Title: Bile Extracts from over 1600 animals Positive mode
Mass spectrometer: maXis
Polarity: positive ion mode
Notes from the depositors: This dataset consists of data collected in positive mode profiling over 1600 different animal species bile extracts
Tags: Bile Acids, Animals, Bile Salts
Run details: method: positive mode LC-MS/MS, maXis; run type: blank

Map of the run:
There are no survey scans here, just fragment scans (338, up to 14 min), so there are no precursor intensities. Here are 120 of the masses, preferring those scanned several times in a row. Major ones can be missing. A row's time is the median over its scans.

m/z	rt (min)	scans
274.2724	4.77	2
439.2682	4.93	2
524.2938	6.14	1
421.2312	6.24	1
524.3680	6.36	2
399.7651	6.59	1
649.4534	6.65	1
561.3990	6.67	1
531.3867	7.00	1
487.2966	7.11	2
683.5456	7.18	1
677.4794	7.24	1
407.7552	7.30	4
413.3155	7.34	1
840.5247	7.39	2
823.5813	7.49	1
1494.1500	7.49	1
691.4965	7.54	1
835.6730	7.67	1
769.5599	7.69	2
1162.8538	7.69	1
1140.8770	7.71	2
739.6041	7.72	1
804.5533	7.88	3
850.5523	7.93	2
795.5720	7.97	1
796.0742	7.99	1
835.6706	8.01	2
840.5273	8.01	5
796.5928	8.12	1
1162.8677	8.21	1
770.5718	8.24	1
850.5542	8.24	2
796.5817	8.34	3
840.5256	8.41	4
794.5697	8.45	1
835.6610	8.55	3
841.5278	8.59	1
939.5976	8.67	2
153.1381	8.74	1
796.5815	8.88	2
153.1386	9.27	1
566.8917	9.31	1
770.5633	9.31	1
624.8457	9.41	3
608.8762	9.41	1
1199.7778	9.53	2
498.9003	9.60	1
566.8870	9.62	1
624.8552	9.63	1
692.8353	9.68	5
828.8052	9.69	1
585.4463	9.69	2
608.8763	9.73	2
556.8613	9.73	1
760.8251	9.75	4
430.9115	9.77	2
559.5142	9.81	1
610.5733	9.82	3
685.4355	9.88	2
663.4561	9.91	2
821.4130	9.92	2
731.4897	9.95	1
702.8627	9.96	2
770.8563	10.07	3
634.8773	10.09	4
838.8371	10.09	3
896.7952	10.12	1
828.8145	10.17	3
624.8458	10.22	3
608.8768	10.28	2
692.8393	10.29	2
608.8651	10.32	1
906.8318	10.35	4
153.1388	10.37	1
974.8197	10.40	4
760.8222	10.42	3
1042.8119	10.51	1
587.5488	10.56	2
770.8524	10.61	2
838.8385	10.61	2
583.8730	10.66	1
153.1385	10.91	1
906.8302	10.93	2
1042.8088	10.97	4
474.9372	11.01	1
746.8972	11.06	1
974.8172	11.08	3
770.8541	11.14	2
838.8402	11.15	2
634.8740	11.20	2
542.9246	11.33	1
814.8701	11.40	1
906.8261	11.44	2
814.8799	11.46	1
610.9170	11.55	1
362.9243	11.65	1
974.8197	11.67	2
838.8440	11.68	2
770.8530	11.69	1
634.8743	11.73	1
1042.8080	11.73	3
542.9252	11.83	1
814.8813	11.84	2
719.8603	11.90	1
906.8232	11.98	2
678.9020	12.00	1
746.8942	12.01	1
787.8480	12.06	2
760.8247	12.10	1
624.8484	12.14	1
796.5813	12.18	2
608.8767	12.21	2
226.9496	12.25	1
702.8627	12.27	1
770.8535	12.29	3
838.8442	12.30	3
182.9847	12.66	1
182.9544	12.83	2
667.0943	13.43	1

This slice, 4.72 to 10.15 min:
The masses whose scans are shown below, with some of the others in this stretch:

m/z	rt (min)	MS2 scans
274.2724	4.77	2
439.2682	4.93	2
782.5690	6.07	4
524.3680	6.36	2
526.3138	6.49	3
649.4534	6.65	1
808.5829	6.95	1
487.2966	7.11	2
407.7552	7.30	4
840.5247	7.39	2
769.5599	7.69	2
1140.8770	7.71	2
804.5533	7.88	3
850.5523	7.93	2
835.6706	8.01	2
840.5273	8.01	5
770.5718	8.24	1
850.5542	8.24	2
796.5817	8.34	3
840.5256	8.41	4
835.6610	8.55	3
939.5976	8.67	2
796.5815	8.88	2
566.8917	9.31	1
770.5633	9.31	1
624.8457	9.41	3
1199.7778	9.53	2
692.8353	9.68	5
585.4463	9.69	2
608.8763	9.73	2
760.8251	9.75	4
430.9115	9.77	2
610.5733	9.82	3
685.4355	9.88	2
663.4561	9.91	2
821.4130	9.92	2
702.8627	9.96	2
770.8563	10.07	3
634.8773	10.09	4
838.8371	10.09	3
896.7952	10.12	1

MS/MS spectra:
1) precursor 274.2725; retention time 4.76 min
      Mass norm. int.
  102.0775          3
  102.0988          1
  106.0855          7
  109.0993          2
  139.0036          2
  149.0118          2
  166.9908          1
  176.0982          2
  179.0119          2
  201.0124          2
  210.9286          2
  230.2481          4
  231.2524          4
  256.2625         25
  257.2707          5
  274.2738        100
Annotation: Ion formula probably C16H36NO2+. Confidence 0.65.
Annotated peaks: 274.2738: precursor | 256.2625: C16H34NO+ (loss of H2O) | 230.2481: C14H32NO+ (loss of C2H4O) | 106.0855: C4H12NO2+ (loss of C12H24)

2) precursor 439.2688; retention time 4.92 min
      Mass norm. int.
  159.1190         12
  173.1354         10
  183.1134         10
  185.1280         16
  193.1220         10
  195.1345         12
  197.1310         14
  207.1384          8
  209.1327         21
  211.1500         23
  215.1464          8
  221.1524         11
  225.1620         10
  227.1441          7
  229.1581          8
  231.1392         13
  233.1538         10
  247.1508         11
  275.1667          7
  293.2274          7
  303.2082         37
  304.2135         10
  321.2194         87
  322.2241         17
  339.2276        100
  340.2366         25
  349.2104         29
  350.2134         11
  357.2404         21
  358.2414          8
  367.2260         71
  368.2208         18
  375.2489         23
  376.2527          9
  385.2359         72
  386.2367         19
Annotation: Ion formula probably C24H39O7+. Confidence 0.53.
Annotated peaks: 385.2359: C24H33O4+ (loss of 3 H2O) | 375.2489: C23H35O4+ (loss of CH2O2 + H2O) | 367.2260: C24H31O3+ | 357.2404: C23H33O3+ | 321.2194: C23H29O+ | 303.2082: C23H27+ | 293.2274: C22H29+ | 233.1538: C15H21O2+ | 231.1392: C15H19O2+ | 229.1581: C16H21O+ | 227.1441: C16H19O+ | 225.1620: C17H21+ | 221.1524: C14H21O2+ | 209.1327: C16H17+ | 207.1384: C13H19O2+ | 197.1310: C15H17+ | 193.1220: C12H17O2+

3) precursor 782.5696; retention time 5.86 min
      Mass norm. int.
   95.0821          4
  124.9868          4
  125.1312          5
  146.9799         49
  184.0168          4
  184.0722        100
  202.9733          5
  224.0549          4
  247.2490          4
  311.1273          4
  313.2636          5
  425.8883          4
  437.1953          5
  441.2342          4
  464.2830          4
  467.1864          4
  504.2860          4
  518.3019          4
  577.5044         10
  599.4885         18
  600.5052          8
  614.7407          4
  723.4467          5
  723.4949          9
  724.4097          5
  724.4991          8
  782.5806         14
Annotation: Ion formula probably C42H82NNaO8P+. Confidence 0.64.
Annotated peaks: 723.4949: C39H73NaO8P+ (loss of C3H9N) | 441.2342: C21H39NaO6P+ | 224.0549: C10H10NO5+ | 125.1312: C9H17+

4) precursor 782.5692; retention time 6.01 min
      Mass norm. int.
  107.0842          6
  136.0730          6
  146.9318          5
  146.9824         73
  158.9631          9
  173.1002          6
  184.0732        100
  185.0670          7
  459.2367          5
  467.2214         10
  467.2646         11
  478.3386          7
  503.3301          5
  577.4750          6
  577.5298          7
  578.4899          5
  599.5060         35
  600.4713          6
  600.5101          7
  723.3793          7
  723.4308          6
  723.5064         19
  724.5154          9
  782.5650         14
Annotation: Probably PC 36:4, C44H80NO8P, as [M+H]+. Confidence 0.71.
Annotated peaks: 782.5650: precursor | 599.5060: C39H67O4+ (loss of C5H14NO4P) | 578.4899: C32H69NO5P+ | 577.4750: C36H66O3P+ | 146.9824: C4H4O4P+ | 107.0842: C8H11+

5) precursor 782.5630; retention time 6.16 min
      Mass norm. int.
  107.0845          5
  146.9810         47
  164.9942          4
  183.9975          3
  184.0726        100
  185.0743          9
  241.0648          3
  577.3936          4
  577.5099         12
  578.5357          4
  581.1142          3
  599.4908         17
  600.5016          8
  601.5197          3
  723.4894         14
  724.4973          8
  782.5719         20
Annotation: Ion formula probably C42H82NNaO8P+. Confidence 0.64.
Annotated peaks: 782.5719: precursor | 723.4894: C39H73NaO8P+ (loss of C3H9N) | 146.9810: C2H5NaO4P+

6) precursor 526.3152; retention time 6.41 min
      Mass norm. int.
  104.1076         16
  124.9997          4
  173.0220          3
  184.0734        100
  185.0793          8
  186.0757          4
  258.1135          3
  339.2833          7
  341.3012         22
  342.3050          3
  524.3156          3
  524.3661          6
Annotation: Probably LPS 18:0, C24H48NO9P, as [M+H]+. Confidence 0.75.
Annotated peaks: 341.3012: C21H41O3+ (loss of C3H8NO6P) | 104.1076: C5H14NO+

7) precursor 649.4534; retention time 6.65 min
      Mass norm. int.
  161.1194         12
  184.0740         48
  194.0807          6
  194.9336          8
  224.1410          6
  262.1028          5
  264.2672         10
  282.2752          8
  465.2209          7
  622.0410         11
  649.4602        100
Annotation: Ion formula probably C33H66N2O8P+.
Annotated peaks: 649.4602: precursor | 264.2672: C18H34N+ | 262.1028: C7H21NO7P+ | 194.9336: C3O8P+ | 194.0807: C10H12NO3+

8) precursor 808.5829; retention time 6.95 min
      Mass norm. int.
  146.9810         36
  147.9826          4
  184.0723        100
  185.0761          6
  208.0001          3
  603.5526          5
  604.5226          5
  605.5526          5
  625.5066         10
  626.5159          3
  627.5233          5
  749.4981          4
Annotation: Tentatively the lipid PC 38:5 (C46H82NO8P, [M+H]+). This scan alone may not settle the call. Confidence 0.70.
Annotated peaks: 605.5526: C39H73O4+

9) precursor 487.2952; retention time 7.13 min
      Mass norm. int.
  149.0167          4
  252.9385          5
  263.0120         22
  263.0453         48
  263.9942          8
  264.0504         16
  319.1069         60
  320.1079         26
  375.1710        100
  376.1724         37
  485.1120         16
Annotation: Tentatively CC(C)(C)c1cc2c(c(C(C)(C)C)c1)OP(=O)(O)Oc1c(cc(C(C)(C)C)cc1C(C)(C)C)C2 (C29H43O4P, [M+H]+). Confidence 0.57. Class: Organic phosphoric acids and derivatives.
Annotated peaks: 375.1710: C21H28O4P+ (loss of C8H16) | 319.1069: C17H20O4P+ (loss of C12H24) | 263.0453: C13H12O4P+
Structure candidates for C29H43O4P [M+H]+, most likely first: CC(C)(C)c1cc2c(c(C(C)(C)C)c1)OP(=O)(O)Oc1c(cc(C(C)(C)C)cc1C(C)(C)C)C2 (0.57) | none of these (0.43)

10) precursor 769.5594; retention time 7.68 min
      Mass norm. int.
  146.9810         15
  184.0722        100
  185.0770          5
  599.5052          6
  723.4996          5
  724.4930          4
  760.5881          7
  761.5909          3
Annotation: Ion formula probably C43H79NO8P+.

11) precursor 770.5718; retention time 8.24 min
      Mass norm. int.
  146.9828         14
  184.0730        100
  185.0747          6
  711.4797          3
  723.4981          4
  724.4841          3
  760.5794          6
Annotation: Likely formula C43H80NO8P ([M+H]+, ion C43H81NO8P+). Confidence 0.86. Class: Glycerophospholipids.
Annotated peaks: 146.9828: C4H4O4P+

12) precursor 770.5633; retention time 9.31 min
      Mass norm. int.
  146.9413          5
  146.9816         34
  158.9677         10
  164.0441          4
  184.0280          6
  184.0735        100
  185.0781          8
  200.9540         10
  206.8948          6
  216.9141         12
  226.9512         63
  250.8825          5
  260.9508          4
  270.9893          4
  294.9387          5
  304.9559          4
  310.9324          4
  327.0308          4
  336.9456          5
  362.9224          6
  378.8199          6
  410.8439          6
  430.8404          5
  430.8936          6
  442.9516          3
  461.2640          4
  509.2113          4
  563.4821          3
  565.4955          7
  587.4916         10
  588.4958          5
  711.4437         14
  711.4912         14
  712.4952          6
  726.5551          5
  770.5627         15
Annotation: Ion formula probably C43H81NO8P+.

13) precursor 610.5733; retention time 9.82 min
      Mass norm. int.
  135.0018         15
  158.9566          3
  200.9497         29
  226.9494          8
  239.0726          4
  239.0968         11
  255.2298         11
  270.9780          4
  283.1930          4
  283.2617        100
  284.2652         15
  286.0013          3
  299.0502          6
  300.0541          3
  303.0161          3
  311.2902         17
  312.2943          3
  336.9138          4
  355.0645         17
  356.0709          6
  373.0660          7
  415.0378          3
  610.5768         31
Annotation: Ion formula probably C38H76NO4+. Confidence 0.68.
Annotated peaks: 610.5768: precursor | 283.2617: C18H35O2+ | 255.2298: C16H31O2+
Structure candidates for C38H76NO4 [M]+, most likely first: bis(2-hexadecanoyloxyethyl)-dimethylazanium, CCCCCCCCCCCCCCCC(=O)OCC[N+](C)(C)CCOC(=O)CCCCCCCCCCCCCCC (0.15) | none of these (0.85)

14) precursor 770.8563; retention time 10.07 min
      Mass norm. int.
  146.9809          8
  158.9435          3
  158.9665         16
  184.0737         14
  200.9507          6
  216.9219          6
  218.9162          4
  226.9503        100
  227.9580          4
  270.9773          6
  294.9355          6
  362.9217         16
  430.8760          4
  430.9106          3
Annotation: Likely salt cluster ion. This scan alone may not settle the call. Confidence 0.88.

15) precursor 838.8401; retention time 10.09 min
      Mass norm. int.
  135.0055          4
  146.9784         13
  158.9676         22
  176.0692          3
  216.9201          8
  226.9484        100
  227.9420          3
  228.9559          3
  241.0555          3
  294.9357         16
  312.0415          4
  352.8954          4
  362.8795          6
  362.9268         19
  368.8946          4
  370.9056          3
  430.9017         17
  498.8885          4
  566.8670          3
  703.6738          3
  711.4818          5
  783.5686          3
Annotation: Likely salt cluster ion. This scan alone may not settle the call. Confidence 0.88.

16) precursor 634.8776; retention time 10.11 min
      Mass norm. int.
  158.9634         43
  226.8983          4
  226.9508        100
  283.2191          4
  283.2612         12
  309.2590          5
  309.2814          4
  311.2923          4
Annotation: Likely salt cluster ion. Confidence 0.80.

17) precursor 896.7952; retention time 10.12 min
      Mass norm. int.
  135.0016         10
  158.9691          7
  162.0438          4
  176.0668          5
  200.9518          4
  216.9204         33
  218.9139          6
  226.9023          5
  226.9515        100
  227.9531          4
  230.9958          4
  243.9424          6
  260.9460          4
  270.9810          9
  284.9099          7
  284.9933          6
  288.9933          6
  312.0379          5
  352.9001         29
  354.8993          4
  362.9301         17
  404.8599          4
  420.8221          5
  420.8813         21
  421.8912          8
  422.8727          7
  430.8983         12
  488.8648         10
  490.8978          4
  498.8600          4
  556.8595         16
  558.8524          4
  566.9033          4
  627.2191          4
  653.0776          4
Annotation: Reads as salt cluster ion (C12H12O24ClNa14+). Confidence 0.66.

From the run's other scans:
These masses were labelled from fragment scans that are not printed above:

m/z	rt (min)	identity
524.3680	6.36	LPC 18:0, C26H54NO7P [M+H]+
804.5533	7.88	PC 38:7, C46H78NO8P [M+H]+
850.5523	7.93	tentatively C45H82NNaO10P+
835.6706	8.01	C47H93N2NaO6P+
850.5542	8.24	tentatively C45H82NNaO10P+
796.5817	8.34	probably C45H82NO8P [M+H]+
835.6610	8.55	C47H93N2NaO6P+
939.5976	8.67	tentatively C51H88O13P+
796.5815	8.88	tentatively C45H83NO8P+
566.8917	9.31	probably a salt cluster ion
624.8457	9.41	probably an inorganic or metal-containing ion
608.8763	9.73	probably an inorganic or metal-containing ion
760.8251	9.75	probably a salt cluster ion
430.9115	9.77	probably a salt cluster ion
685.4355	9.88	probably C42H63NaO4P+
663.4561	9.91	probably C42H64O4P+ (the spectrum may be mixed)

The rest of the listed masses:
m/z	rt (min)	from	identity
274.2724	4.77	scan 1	tentatively C16H36NO2+
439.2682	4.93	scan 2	tentatively C24H39O7+
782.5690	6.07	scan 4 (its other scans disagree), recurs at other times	likely PC 36:4, C44H80NO8P [M+H]+ (perhaps background, or a peak's tail)
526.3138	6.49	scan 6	likely LPS 18:0, C24H48NO9P [M+H]+
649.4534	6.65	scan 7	tentatively C33H66N2O8P+
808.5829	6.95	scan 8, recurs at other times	tentatively PC 38:5, C46H82NO8P [M+H]+ (perhaps background, or a peak's tail)
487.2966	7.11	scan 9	tentatively CC(C)(C)c1cc2c(c(C(C)(C)C)c1)OP(=O)(O)Oc1c(cc(C(C)(C)C)cc1C(C)(C)C)C2, C29H43O4P [M+H]+, usually a lab contaminant
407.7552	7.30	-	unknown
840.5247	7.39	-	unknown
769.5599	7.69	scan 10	perhaps an isotope peak of C43H79NO8P+
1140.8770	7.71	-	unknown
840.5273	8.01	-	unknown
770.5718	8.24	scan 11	probably C43H80NO8P [M+H]+
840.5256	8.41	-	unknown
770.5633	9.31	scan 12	tentatively C43H81NO8P+
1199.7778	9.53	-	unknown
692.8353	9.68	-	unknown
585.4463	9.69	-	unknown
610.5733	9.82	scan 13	tentatively C38H76NO4+
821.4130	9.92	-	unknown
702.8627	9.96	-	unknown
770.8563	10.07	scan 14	probably a salt cluster ion
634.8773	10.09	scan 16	probably a salt cluster ion
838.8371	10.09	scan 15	probably a salt cluster ion
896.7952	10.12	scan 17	probably a salt cluster ion